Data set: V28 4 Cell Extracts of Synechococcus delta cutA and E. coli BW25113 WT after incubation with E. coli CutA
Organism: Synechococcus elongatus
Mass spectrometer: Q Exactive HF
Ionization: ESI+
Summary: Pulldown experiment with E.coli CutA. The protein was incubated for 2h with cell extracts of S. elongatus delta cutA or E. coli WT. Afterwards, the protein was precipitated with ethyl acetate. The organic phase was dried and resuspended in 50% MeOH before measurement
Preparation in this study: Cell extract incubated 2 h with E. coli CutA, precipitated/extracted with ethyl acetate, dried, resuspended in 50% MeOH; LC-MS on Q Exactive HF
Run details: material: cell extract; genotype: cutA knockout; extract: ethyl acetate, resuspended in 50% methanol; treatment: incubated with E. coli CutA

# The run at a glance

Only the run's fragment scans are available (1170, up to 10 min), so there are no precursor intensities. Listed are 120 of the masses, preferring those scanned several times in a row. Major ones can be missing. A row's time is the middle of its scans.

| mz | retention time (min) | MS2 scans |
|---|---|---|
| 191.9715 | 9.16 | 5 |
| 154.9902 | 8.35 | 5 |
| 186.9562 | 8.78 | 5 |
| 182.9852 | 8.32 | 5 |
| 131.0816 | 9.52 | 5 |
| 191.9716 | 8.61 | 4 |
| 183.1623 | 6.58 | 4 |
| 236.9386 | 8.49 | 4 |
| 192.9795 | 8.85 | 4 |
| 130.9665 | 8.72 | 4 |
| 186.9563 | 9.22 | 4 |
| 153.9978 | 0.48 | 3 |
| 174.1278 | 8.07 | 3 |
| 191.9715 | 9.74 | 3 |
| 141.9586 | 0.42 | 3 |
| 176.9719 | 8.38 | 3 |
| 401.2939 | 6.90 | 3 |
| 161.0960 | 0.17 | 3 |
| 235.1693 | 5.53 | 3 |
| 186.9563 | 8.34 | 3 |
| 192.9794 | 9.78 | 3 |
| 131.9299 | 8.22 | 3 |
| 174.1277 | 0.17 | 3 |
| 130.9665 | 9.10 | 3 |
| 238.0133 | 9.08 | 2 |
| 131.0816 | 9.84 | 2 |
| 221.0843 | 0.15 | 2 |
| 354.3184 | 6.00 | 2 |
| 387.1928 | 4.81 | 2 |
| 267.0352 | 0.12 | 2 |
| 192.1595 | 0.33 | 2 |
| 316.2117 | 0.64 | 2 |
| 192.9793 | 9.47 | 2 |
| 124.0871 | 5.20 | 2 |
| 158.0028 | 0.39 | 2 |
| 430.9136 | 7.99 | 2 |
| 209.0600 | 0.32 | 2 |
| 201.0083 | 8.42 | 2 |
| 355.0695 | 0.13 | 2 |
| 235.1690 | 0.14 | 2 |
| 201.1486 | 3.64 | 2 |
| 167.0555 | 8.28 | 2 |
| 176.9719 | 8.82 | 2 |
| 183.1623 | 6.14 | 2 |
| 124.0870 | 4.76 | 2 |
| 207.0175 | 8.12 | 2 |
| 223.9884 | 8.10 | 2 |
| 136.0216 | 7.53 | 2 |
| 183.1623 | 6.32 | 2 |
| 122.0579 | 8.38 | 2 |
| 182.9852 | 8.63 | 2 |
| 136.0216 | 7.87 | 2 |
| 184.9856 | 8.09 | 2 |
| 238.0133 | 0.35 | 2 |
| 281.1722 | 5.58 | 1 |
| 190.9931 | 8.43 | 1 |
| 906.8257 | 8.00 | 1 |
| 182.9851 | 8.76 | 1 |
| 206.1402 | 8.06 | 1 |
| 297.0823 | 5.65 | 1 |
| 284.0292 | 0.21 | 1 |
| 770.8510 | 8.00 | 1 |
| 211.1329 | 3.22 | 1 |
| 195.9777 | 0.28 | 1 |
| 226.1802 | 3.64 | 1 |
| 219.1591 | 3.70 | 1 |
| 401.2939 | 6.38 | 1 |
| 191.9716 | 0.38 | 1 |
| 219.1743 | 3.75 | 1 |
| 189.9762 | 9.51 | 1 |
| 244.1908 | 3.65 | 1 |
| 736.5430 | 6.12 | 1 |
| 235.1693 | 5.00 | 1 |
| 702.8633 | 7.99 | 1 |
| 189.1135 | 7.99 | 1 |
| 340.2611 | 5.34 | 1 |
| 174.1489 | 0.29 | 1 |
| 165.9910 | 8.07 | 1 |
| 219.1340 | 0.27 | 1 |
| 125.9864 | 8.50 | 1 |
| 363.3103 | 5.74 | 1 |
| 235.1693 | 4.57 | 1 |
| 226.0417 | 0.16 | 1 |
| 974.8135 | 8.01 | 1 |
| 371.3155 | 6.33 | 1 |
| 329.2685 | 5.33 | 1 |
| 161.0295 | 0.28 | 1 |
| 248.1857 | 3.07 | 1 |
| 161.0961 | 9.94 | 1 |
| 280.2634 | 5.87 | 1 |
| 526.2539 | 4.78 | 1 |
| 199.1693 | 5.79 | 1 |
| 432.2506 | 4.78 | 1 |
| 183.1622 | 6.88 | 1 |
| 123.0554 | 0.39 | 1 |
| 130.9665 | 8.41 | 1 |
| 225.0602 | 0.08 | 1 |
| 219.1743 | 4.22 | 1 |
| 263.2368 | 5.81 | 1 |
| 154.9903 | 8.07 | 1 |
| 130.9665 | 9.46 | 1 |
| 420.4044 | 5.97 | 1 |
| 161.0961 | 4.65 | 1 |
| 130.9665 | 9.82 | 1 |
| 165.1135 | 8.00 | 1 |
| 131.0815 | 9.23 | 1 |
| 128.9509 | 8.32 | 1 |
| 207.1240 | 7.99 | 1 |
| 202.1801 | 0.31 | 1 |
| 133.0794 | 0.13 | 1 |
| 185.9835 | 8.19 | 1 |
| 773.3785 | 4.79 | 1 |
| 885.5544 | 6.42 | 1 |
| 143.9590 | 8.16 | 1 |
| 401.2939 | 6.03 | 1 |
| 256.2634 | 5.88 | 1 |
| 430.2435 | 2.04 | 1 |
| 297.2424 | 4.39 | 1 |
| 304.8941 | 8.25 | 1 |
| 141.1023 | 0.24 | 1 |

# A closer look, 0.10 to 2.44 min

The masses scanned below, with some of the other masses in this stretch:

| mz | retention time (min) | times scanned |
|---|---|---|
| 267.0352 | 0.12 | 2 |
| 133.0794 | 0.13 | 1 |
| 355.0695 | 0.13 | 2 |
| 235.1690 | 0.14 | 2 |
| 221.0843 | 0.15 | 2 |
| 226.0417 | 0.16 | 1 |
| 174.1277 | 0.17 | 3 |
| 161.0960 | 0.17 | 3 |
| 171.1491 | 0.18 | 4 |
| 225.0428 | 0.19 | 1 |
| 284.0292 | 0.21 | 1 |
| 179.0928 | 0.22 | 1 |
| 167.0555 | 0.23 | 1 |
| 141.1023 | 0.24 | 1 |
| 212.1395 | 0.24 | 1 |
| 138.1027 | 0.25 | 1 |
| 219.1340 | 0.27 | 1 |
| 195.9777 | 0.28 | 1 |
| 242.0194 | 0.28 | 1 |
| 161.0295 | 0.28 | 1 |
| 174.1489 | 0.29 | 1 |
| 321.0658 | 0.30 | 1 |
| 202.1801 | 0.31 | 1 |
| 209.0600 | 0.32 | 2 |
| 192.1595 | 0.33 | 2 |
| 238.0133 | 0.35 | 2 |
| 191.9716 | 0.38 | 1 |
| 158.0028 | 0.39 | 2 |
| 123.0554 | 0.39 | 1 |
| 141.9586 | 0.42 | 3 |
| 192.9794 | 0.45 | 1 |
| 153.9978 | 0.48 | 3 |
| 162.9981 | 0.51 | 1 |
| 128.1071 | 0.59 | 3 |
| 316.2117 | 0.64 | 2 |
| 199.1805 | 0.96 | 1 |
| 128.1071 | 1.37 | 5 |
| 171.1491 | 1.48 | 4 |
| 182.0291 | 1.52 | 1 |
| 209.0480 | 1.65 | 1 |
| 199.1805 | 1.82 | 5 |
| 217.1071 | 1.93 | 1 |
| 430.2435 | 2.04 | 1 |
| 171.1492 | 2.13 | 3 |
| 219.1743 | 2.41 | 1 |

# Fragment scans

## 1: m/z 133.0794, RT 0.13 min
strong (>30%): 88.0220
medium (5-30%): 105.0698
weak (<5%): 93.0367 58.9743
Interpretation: Tentatively Tetramethylthiourea, CN(C)C(=S)N(C)C (C5H12N2S, [M+H]+). Likely class: Thioureas.
Ranked candidates for C5H12N2S [M+H]+:
- Tetramethylthiourea, CN(C)C(=S)N(C)C 62%
- N,N'-Diethylthiourea, CCNC(=S)NCC 4%
- other 34%
Peak formulas, by exact mass:
- m/z 88.0220 C3H6NS+ (loss of C2H7N)

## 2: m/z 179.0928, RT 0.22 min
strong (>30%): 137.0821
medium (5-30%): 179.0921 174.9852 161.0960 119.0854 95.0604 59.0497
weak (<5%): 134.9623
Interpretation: C8H11N4O+; most likely C8H10N4O as [M+H]+. No structure assigned.
Peak formulas, by exact mass:
- m/z 179.0921 precursor
- m/z 137.0821 C6H9N4+ (loss of C2H2O)
- m/z 95.0604 C5H7N2+ (loss of C3H4N2O)
- m/z 59.0497 C3H7O+

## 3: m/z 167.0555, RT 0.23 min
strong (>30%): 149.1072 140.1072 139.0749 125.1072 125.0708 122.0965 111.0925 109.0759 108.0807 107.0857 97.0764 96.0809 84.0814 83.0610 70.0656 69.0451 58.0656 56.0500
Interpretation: Fragments with one fitting formula: 96.0809 C6H10N+, 83.0610 C4H7N2+, 69.0451 C3H5N2+, 56.0500 C3H6N+. No formula scored well. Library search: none.

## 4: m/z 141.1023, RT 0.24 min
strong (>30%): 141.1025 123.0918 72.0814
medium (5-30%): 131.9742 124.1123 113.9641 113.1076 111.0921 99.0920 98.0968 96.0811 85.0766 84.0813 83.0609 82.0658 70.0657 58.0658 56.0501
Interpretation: Ion formula C7H13N2O+; adduct and structure open.
Peak formulas, by exact mass:
- m/z 141.1025 precursor
- m/z 123.0918 C7H11N2+ (loss of H2O)
- m/z 113.1076 C6H13N2+ (loss of CO)
- m/z 111.0921 C6H11N2+ (loss of CH2O)
- m/z 99.0920 C5H11N2+ (loss of C2H2O)
- m/z 98.0968 C6H12N+ (loss of HNCO)
- m/z 96.0811 C6H10N+ (loss of CH3NO)
- m/z 85.0766 C4H9N2+ (loss of C3H4O)
- m/z 84.0813 C5H10N+ (loss of C2H3NO)
- m/z 83.0609 C4H7N2+ (loss of C3H6O)
- m/z 82.0658 C5H8N+ (loss of C2H5NO)
- m/z 72.0814 C4H10N+ (loss of C3H3NO)
- m/z 70.0657 C4H8N+ (loss of C3H5NO)
- m/z 58.0658 C3H8N+ (loss of C4H5NO)
- m/z 56.0501 C3H6N+ (loss of C4H7NO)

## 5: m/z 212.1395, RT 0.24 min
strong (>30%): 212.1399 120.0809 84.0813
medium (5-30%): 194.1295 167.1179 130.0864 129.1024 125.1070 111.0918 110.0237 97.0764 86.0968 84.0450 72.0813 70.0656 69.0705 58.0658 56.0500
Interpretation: Ion formula probably C10H18N3O2+.
Peak formulas, by exact mass:
- m/z 212.1399 precursor
- m/z 194.1295 C10H16N3O+ (loss of H2O)
- m/z 167.1179 C9H15N2O+ (loss of CH3NO)
- m/z 130.0864 C6H12NO2+ (loss of C4H6N2)
- m/z 129.1024 C6H13N2O+ (loss of C4H5NO)
- m/z 125.1070 C7H13N2+ (loss of C3H5NO2)
- m/z 120.0809 C8H10N+ (loss of C2H8N2O2)
- m/z 111.0918 C6H11N2+
- m/z 110.0237 C5H4NO2+
- m/z 97.0764 C5H9N2+
- m/z 86.0968 C5H12N+
- m/z 84.0813 C5H10N+
- m/z 84.0450 C4H6NO+
- m/z 72.0813 C4H10N+
- m/z 70.0656 C4H8N+
- m/z 69.0705 C5H9+
- m/z 58.0658 C3H8N+
- m/z 56.0500 C3H6N+

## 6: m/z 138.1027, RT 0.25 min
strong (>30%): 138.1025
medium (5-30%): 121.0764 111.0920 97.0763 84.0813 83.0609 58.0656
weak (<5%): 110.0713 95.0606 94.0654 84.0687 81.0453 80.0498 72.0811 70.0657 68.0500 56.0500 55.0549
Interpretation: Ion formula C7H12N3+; adduct and structure open.
Peak formulas, by exact mass:
- m/z 138.1025 precursor
- m/z 121.0764 C7H9N2+ (loss of NH3)
- m/z 111.0920 C6H11N2+ (loss of HCN)
- m/z 110.0713 C5H8N3+ (loss of C2H4)
- m/z 97.0763 C5H9N2+ (loss of C2H3N)
- m/z 95.0606 C5H7N2+ (loss of C2H5N)
- m/z 94.0654 C6H8N+ (loss of CH4N2)
- m/z 84.0813 C5H10N+ (loss of C2H2N2)
- m/z 83.0609 C4H7N2+ (loss of C3H5N)
- m/z 81.0453 C4H5N2+ (loss of C3H7N)
- m/z 80.0498 C5H6N+ (loss of C2H6N2)
- m/z 72.0811 C4H10N+ (loss of C3H2N2)
- m/z 70.0657 C4H8N+ (loss of C3H4N2)
- m/z 68.0500 C4H6N+ (loss of C3H6N2)
- m/z 58.0656 C3H8N+ (loss of C4H4N2)
- m/z 56.0500 C3H6N+ (loss of C4H6N2)
- m/z 55.0549 C4H7+ (loss of C3H5N3)

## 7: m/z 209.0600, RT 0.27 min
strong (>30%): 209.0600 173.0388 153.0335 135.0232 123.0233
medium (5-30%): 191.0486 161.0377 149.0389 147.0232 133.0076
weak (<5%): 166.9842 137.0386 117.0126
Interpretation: Losses from the precursor: 2 H2O to 173.0388. Candidate ion formulas, none certain: C14H9O2+, score 0.90. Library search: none.

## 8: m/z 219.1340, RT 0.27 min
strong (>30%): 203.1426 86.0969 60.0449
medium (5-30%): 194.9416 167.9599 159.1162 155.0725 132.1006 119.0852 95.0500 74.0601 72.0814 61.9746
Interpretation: C9H19N2O4+; most likely C9H18N2O4 as [M+H]+. No structure assigned.

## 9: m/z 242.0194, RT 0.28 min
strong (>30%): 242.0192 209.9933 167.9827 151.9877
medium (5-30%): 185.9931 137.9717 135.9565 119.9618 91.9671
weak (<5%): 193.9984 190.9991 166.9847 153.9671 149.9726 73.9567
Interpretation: Reads as inorganic or metal-containing ion.

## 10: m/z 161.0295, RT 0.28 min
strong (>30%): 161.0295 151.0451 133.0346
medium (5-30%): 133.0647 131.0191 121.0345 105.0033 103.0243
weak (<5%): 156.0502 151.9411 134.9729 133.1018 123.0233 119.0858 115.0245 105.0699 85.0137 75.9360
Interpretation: Losses from the precursor: CO to 133.0346. No formula scored well. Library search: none.

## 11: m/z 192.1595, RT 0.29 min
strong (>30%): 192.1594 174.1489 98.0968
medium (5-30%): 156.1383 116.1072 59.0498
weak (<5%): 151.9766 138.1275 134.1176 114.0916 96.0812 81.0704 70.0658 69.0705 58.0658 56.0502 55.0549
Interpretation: Triisopropanolamine, C9H21NO3, [M+H]+, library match (level 2). SMILES CC(O)CN(CC(C)O)CC(C)O.
Peak formulas, by exact mass:
- m/z 192.1594 precursor
- m/z 174.1489 C9H20NO2+ (loss of H2O)
- m/z 156.1383 C9H18NO+ (loss of 2 H2O)
- m/z 138.1275 C9H16N+ (loss of 3 H2O)
- m/z 116.1072 C6H14NO+ (loss of C3H8O2)
- m/z 114.0916 C6H12NO+
- m/z 98.0968 C6H12N+
- m/z 96.0812 C6H10N+
- m/z 81.0704 C6H9+
- m/z 59.0498 C3H7O+

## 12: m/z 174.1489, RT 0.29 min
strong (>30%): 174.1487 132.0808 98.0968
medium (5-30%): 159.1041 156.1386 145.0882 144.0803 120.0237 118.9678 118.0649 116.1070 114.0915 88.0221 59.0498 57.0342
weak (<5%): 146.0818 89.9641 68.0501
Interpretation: Ion formula C9H20NO2+; adduct and structure open.

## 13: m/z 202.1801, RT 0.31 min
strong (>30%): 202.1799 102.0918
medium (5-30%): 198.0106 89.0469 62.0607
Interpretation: Tentatively 4-Hydroxy-1-(2-hydroxyethyl)-2,2,6,6-tetramethylpiperidine, CC1(C)CC(O)CC(C)(C)N1CCO (C11H23NO2, [M+H]+).
Ranked candidates for C11H23NO2 [M+H]+:
- 4-Hydroxy-1-(2-hydroxyethyl)-2,2,6,6-tetramethylpiperidine, CC1(C)CC(O)CC(C)(C)N1CCO 65%
- 1-(methoxymethyl)-2,2,6,6-tetramethylpiperidin-4-ol, COCN1C(C)(C)CC(O)CC1(C)C 3%
- other 32%
Peak formulas, by exact mass:
- m/z 202.1799 precursor
- m/z 102.0918 C5H12NO+
- m/z 62.0607 C2H8NO+

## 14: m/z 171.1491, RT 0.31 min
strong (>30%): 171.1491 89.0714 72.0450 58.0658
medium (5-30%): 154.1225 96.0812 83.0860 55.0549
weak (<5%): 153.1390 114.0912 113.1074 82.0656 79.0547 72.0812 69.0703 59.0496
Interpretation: C9H19N2O+; most likely C9H18N2O as [M+H]+. No structure assigned.
Ranked candidates for C9H18N2O [M+H]+:
- CC1(C)CC(=NO)CC(C)(C)N1 10%
- other 90%
Peak formulas, by exact mass:
- m/z 171.1491 precursor
- m/z 154.1225 C9H16NO+ (loss of NH3)
- m/z 153.1390 C9H17N2+ (loss of H2O)
- m/z 114.0912 C6H12NO+ (loss of C3H7N)
- m/z 113.1074 C6H13N2+ (loss of C3H6O)
- m/z 96.0812 C6H10N+ (loss of C3H9NO)
- m/z 89.0714 C3H9N2O+ (loss of C6H10)
- m/z 83.0860 C6H11+ (loss of C3H8N2O)
- m/z 72.0450 C3H6NO+ (loss of C6H13N)
- m/z 58.0658 C3H8N+
- m/z 55.0549 C4H7+

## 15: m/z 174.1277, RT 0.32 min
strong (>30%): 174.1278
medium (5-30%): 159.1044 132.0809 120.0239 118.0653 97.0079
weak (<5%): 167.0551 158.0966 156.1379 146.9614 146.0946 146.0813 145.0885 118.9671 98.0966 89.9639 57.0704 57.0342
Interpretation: C12H16N+; most likely C12H15N as [M+H]+. No structure assigned.
Ranked candidates for C12H15N [M+H]+:
- 2,2,4-Trimethyl-1,2-dihydroquinoline, CC1=CC(C)(C)Nc2ccccc21 15%
- other 85%
Peak formulas, by exact mass:
- m/z 174.1278 precursor
- m/z 159.1044 C11H13N+•
- m/z 158.0966 C11H12N+ (loss of CH4)
- m/z 145.0885 C10H11N+•
- m/z 132.0809 C9H10N+ (loss of C3H6)
- m/z 118.0653 C8H8N+ (loss of C4H8)
- m/z 98.0966 C6H12N+ (loss of C6H4)
- m/z 57.0704 C4H9+

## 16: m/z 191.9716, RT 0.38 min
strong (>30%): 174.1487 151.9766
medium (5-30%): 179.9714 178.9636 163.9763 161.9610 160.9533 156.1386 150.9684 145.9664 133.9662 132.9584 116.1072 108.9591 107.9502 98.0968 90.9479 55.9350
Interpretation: Reads as inorganic or metal-containing ion.

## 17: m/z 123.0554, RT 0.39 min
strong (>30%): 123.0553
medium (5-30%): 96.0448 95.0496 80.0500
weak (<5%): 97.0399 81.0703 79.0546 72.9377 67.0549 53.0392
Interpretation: Likely Nicotinamide, NC(=O)c1cccnc1 (C6H6N2O, [M+H]+). Likely class: Pyridines and derivatives.
Ranked candidates for C6H6N2O [M+H]+:
- Nicotinamide, NC(=O)c1cccnc1 82%
- other 18%
Peak formulas, by exact mass:
- m/z 123.0553 precursor
- m/z 97.0399 C4H5N2O+ (loss of C2H2)
- m/z 96.0448 C5H6NO+ (loss of HCN)
- m/z 80.0500 C5H6N+ (loss of HNCO)
- m/z 67.0549 C5H7+ (loss of CN2O)
- m/z 53.0392 C4H5+ (loss of C2H2N2O)

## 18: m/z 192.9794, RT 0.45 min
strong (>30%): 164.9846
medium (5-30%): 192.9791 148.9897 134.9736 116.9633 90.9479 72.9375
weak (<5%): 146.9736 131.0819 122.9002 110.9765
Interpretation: Reads as inorganic or metal-containing ion.

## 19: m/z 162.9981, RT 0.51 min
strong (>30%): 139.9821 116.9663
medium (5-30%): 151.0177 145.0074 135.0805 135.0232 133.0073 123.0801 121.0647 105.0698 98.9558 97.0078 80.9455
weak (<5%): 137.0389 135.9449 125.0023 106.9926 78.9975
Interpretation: Reads as inorganic or metal-containing ion. This scan alone may not settle the call.

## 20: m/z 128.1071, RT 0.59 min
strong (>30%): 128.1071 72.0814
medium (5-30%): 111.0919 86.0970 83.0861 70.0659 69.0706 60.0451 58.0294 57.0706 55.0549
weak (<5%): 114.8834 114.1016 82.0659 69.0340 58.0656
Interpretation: Ion formula C7H14NO+; adduct and structure open.
Peak formulas, by exact mass:
- m/z 128.1071 precursor
- m/z 86.0970 C5H12N+ (loss of C2H2O)
- m/z 83.0861 C6H11+ (loss of CH3NO)
- m/z 82.0659 C5H8N+ (loss of C2H6O)
- m/z 72.0814 C4H10N+ (loss of C3H4O)
- m/z 70.0659 C4H8N+ (loss of C3H6O)
- m/z 69.0706 C5H9+ (loss of C2H5NO)
- m/z 69.0340 C4H5O+ (loss of C3H9N)
- m/z 60.0451 C2H6NO+ (loss of C5H8)
- m/z 58.0656 C3H8N+ (loss of C4H6O)
- m/z 58.0294 C2H4NO+ (loss of C5H10)
- m/z 57.0706 C4H9+ (loss of C3H5NO)
- m/z 55.0549 C4H7+ (loss of C3H7NO)

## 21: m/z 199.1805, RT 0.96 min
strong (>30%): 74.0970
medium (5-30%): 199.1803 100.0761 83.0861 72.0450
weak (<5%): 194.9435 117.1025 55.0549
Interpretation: C11H23N2O+; most likely C11H22N2O as [M+H]+. No structure assigned. Likely class: Organic carbonic acids and derivatives.
Ranked candidates for C11H22N2O [M+H]+:
- 3-cyclohexyl-1,1-diethylurea, CCN(CC)C(=O)NC1CCCCC1 20%
- other 80%
Peak formulas, by exact mass:
- m/z 199.1803 precursor
- m/z 100.0761 C5H10NO+ (loss of C6H13N)
- m/z 83.0861 C6H11+
- m/z 74.0970 C4H12N+
- m/z 72.0450 C3H6NO+

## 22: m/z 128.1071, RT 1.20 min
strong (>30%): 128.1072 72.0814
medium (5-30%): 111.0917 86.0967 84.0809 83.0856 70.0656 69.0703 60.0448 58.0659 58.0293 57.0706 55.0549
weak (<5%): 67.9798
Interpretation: Ion formula C7H14NO+; adduct and structure open.
Peak formulas, by exact mass:
- m/z 128.1072 precursor
- m/z 86.0967 C5H12N+ (loss of C2H2O)
- m/z 84.0809 C5H10N+ (loss of C2H4O)
- m/z 83.0856 C6H11+ (loss of CH3NO)
- m/z 72.0814 C4H10N+ (loss of C3H4O)
- m/z 70.0656 C4H8N+ (loss of C3H6O)
- m/z 69.0703 C5H9+ (loss of C2H5NO)
- m/z 60.0448 C2H6NO+ (loss of C5H8)
- m/z 58.0659 C3H8N+ (loss of C4H6O)
- m/z 58.0293 C2H4NO+ (loss of C5H10)
- m/z 57.0706 C4H9+ (loss of C3H5NO)
- m/z 55.0549 C4H7+ (loss of C3H7NO)

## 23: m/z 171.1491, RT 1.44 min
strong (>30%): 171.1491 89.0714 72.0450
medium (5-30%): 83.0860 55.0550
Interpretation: C9H19N2O+; most likely C9H18N2O as [M+H]+. No structure assigned.
Ranked candidates for C9H18N2O [M+H]+:
- 3-Cyclohexyl-1,1-dimethylurea, CN(C)C(=O)NC1CCCCC1 28%
- other 72%
Peak formulas, by exact mass:
- m/z 171.1491 precursor
- m/z 89.0714 C3H9N2O+ (loss of C6H10)
- m/z 83.0860 C6H11+ (loss of C3H8N2O)
- m/z 72.0450 C3H6NO+ (loss of C6H13N)
- m/z 55.0550 C4H7+

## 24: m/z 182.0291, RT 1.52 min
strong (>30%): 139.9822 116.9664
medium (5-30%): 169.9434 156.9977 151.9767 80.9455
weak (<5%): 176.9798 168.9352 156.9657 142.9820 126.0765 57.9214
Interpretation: Reads as inorganic or metal-containing ion.

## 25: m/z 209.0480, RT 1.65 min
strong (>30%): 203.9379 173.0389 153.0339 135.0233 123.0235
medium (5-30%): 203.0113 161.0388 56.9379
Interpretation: Probably not a sample metabolite as such: calcium adduct ion, CaC9H13O3+.

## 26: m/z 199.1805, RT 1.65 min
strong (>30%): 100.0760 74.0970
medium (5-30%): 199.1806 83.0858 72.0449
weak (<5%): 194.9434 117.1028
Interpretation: C11H23N2O+; most likely C11H22N2O as [M+H]+. No structure assigned. Likely class: Organic carbonic acids and derivatives.
Ranked candidates for C11H22N2O [M+H]+:
- 3-cyclohexyl-1,1-diethylurea, CCN(CC)C(=O)NC1CCCCC1 20%
- other 80%
Peak formulas, by exact mass:
- m/z 199.1806 precursor
- m/z 100.0760 C5H10NO+ (loss of C6H13N)
- m/z 83.0858 C6H11+
- m/z 74.0970 C4H12N+
- m/z 72.0449 C3H6NO+

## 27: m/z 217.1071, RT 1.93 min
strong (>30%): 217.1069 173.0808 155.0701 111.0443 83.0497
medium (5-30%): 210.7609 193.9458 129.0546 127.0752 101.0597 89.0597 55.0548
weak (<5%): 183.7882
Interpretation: Tentatively Lactone G (AA-DEG), O=C1CCCCC(=O)OCCOCCO1 (C10H16O5, [M+H]+).
Ranked candidates for C10H16O5 [M+H]+:
- Lactone G (AA-DEG), O=C1CCCCC(=O)OCCOCCO1 61%
- other 39%
Peak formulas, by exact mass:
- m/z 217.1069 precursor
- m/z 173.0808 C8H13O4+ (loss of C2H4O)
- m/z 155.0701 C8H11O3+ (loss of C2H6O2)
- m/z 129.0546 C6H9O3+ (loss of C4H8O2)
- m/z 127.0752 C7H11O2+ (loss of C3H6O3)
- m/z 111.0443 C6H7O2+
- m/z 101.0597 C5H9O2+
- m/z 89.0597 C4H9O2+
- m/z 83.0497 C5H7O+
- m/z 55.0548 C4H7+

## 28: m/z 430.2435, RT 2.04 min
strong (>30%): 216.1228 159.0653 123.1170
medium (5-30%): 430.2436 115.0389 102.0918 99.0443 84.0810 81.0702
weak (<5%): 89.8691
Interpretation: Ion formula C21H36NO8+; adduct and structure open. Likely class: Carboxylic acids and derivatives.
Peak formulas, by exact mass:
- m/z 430.2436 precursor
- m/z 216.1228 C10H18NO4+
- m/z 159.0653 C7H11O4+
- m/z 123.1170 C9H15+
- m/z 115.0389 C5H7O3+
- m/z 102.0918 C5H12NO+
- m/z 99.0443 C5H7O2+
- m/z 84.0810 C5H10N+
- m/z 81.0702 C6H9+

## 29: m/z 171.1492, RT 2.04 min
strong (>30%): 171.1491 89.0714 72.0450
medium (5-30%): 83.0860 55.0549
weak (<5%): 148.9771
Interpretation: C9H19N2O+; most likely C9H18N2O as [M+H]+. No structure assigned.
Ranked candidates for C9H18N2O [M+H]+:
- 3-Cyclohexyl-1,1-dimethylurea, CN(C)C(=O)NC1CCCCC1 28%
- other 72%
Peak formulas, by exact mass:
- m/z 171.1491 precursor
- m/z 89.0714 C3H9N2O+ (loss of C6H10)
- m/z 83.0860 C6H11+ (loss of C3H8N2O)
- m/z 72.0450 C3H6NO+ (loss of C6H13N)
- m/z 55.0549 C4H7+

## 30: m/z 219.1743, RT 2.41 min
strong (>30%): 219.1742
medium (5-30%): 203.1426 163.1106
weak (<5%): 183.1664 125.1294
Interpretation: C15H23O+; most likely C15H22O as [M+H]+. No structure assigned.
Peak formulas, by exact mass:
- m/z 219.1742 precursor
- m/z 203.1426 C14H19O+ (loss of CH4)

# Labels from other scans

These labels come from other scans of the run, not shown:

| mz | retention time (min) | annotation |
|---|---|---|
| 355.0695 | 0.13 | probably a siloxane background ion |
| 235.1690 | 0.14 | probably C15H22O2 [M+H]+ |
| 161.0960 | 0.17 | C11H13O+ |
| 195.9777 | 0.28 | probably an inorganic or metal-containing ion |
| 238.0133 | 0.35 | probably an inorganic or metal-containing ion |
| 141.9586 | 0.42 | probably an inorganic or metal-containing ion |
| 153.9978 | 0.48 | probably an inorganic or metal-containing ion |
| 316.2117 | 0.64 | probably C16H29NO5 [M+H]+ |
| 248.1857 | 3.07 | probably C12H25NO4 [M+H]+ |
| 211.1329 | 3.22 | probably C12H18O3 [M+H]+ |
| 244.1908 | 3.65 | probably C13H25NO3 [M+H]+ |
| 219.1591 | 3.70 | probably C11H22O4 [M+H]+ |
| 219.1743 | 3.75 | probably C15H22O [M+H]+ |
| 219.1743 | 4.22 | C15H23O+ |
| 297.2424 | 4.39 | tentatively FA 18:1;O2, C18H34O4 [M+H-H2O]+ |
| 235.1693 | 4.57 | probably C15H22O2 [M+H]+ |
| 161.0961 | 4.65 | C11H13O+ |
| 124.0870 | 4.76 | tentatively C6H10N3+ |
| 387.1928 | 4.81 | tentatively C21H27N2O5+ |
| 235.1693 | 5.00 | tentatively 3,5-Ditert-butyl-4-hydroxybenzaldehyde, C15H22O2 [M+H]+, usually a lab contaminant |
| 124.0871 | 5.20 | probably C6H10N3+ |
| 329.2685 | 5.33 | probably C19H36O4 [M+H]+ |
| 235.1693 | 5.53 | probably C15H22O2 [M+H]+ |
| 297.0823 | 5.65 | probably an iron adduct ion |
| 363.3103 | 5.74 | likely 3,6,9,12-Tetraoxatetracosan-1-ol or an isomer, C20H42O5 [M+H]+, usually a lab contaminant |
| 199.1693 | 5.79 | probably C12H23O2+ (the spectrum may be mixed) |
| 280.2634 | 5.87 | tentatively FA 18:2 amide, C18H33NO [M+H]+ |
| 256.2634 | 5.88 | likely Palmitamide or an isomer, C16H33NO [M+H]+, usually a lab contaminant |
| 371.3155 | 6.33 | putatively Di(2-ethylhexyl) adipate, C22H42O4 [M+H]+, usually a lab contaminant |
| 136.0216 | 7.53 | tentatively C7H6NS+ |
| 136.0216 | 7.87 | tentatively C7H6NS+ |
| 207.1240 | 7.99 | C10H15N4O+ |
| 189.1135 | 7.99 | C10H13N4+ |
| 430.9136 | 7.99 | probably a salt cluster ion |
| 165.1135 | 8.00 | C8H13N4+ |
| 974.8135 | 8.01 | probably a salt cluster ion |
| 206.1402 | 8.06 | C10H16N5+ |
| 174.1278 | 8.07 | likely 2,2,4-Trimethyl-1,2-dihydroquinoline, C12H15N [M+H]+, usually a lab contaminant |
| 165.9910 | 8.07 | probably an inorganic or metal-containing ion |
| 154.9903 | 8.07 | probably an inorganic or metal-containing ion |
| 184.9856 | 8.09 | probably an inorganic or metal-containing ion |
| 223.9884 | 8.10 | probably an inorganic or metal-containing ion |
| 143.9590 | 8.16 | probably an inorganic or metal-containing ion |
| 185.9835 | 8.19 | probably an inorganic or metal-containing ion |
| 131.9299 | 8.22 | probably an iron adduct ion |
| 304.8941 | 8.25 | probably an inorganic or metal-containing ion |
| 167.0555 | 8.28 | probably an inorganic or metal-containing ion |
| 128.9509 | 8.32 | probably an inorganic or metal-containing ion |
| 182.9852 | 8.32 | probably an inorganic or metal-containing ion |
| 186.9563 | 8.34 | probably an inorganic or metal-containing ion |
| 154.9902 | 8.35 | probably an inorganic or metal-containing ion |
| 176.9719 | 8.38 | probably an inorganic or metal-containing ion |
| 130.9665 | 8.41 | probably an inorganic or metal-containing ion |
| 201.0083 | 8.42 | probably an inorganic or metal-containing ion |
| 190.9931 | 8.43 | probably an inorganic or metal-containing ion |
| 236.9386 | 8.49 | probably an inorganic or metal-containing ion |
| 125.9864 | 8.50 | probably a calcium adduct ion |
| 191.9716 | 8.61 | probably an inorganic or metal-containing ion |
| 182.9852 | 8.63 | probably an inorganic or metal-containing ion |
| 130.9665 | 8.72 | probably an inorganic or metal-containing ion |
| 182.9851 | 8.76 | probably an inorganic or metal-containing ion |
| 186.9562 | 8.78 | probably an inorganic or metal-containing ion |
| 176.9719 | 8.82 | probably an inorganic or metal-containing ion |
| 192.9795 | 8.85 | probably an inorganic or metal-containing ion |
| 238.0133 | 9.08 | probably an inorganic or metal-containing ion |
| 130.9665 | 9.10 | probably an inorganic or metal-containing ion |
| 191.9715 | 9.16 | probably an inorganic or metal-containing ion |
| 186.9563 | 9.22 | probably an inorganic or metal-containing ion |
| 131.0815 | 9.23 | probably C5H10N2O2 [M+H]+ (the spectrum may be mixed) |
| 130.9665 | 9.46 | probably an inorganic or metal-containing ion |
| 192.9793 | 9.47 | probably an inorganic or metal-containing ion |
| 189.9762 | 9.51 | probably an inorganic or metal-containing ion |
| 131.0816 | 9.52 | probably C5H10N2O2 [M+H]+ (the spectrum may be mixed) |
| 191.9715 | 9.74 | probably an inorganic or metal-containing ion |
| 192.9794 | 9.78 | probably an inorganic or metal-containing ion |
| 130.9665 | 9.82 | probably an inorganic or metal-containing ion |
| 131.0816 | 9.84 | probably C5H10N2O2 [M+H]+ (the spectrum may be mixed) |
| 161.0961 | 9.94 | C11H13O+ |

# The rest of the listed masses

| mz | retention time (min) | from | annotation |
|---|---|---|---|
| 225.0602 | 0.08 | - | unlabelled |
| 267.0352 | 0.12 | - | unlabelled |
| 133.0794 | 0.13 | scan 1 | tentatively Tetramethylthiourea, C5H12N2S [M+H]+, usually a lab contaminant |
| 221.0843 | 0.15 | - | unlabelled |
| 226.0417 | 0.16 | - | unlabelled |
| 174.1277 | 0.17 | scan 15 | probably C12H15N [M+H]+ |
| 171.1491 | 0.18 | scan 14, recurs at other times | probably C9H18N2O [M+H]+ (perhaps background, or a peak's tail) |
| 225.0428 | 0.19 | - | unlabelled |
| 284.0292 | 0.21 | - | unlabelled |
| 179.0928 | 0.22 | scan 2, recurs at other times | probably C8H10N4O [M+H]+ (perhaps background, or a peak's tail) |
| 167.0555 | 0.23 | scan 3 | unlabelled |
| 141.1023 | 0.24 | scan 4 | C7H13N2O+ |
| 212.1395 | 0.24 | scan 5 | tentatively C10H18N3O2+ |
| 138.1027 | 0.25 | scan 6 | C7H12N3+ |
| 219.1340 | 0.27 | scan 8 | probably C9H18N2O4 [M+H]+ |
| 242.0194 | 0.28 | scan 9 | probably an inorganic or metal-containing ion |
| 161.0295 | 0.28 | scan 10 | unlabelled |
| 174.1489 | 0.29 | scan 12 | probably C9H20NO2+ |
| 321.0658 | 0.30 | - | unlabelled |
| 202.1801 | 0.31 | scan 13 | tentatively 4-Hydroxy-1-(2-hydroxyethyl)-2,2,6,6-tetramethylpiperidine, C11H23NO2 [M+H]+, usually a lab contaminant |
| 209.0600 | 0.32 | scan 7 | unlabelled |
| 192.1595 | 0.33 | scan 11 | putatively Triisopropanolamine, C9H21NO3 [M+H]+, usually a lab contaminant |
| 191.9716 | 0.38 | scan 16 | probably an inorganic or metal-containing ion |
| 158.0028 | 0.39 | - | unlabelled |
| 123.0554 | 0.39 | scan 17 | likely Nicotinamide, C6H6N2O [M+H]+ |
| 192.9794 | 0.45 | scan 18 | probably an inorganic or metal-containing ion |
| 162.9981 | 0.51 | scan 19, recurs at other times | probably an inorganic or metal-containing ion (perhaps background, or a peak's tail) |
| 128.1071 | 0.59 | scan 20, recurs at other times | C7H14NO+ (perhaps background, or a peak's tail) |
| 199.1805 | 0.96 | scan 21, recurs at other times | probably C11H22N2O [M+H]+ (perhaps background, or a peak's tail) |
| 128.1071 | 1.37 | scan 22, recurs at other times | C7H14NO+ (perhaps background, or a peak's tail) |
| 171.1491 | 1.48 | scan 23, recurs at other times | probably C9H18N2O [M+H]+ (perhaps background, or a peak's tail) |
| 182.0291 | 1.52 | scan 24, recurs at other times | probably an inorganic or metal-containing ion (perhaps background, or a peak's tail) |
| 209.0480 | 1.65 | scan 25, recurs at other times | probably a calcium adduct ion (perhaps background, or a peak's tail) |
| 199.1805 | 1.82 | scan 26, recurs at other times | probably C11H22N2O [M+H]+ (perhaps background, or a peak's tail) |
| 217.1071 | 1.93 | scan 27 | tentatively Lactone G (AA-DEG), C10H16O5 [M+H]+, usually a lab contaminant |
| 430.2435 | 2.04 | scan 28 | C21H36NO8+ |
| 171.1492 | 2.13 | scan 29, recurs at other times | probably C9H18N2O [M+H]+ (perhaps background, or a peak's tail) |
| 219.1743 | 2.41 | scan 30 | probably C15H22O [M+H]+ |
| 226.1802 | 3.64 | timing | probably [M+H-H2O]+ of the molecule that gives 244.1908 (C13H25NO3) |
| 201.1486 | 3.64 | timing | probably [M+H-H2O]+ of the molecule that gives 219.1591 (C11H22O4) |
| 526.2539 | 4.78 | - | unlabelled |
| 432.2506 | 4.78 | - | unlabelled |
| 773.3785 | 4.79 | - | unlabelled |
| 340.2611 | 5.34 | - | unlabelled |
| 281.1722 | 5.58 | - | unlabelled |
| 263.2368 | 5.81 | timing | probably [M+H-NH3]+ of the molecule that gives 280.2634 (tentatively FA 18:2 amide) |
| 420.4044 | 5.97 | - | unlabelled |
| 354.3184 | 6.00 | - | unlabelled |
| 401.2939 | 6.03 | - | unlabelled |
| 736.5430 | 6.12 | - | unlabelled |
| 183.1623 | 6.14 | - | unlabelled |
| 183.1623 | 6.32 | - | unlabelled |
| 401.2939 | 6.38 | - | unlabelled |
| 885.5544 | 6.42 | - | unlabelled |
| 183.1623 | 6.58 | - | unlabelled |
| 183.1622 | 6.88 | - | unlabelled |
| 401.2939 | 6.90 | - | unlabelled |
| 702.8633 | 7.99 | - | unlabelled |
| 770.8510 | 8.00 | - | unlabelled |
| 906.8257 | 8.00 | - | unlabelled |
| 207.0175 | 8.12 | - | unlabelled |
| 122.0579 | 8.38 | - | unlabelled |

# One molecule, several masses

- At 3.65 min, 2 masses probably come from one molecule, C13H25NO3: 244.1908 [M+H]+ and 226.1802 [M+H-H2O]+.
- At 3.70 min, 2 masses probably come from one molecule, C11H22O4: 219.1591 [M+H]+ and 201.1486 [M+H-H2O]+.
- At 5.87 min, 2 masses probably come from one molecule, tentatively FA 18:2 amide (C18H33NO): 280.2634 [M+H]+ and 263.2368 [M+H-NH3]+.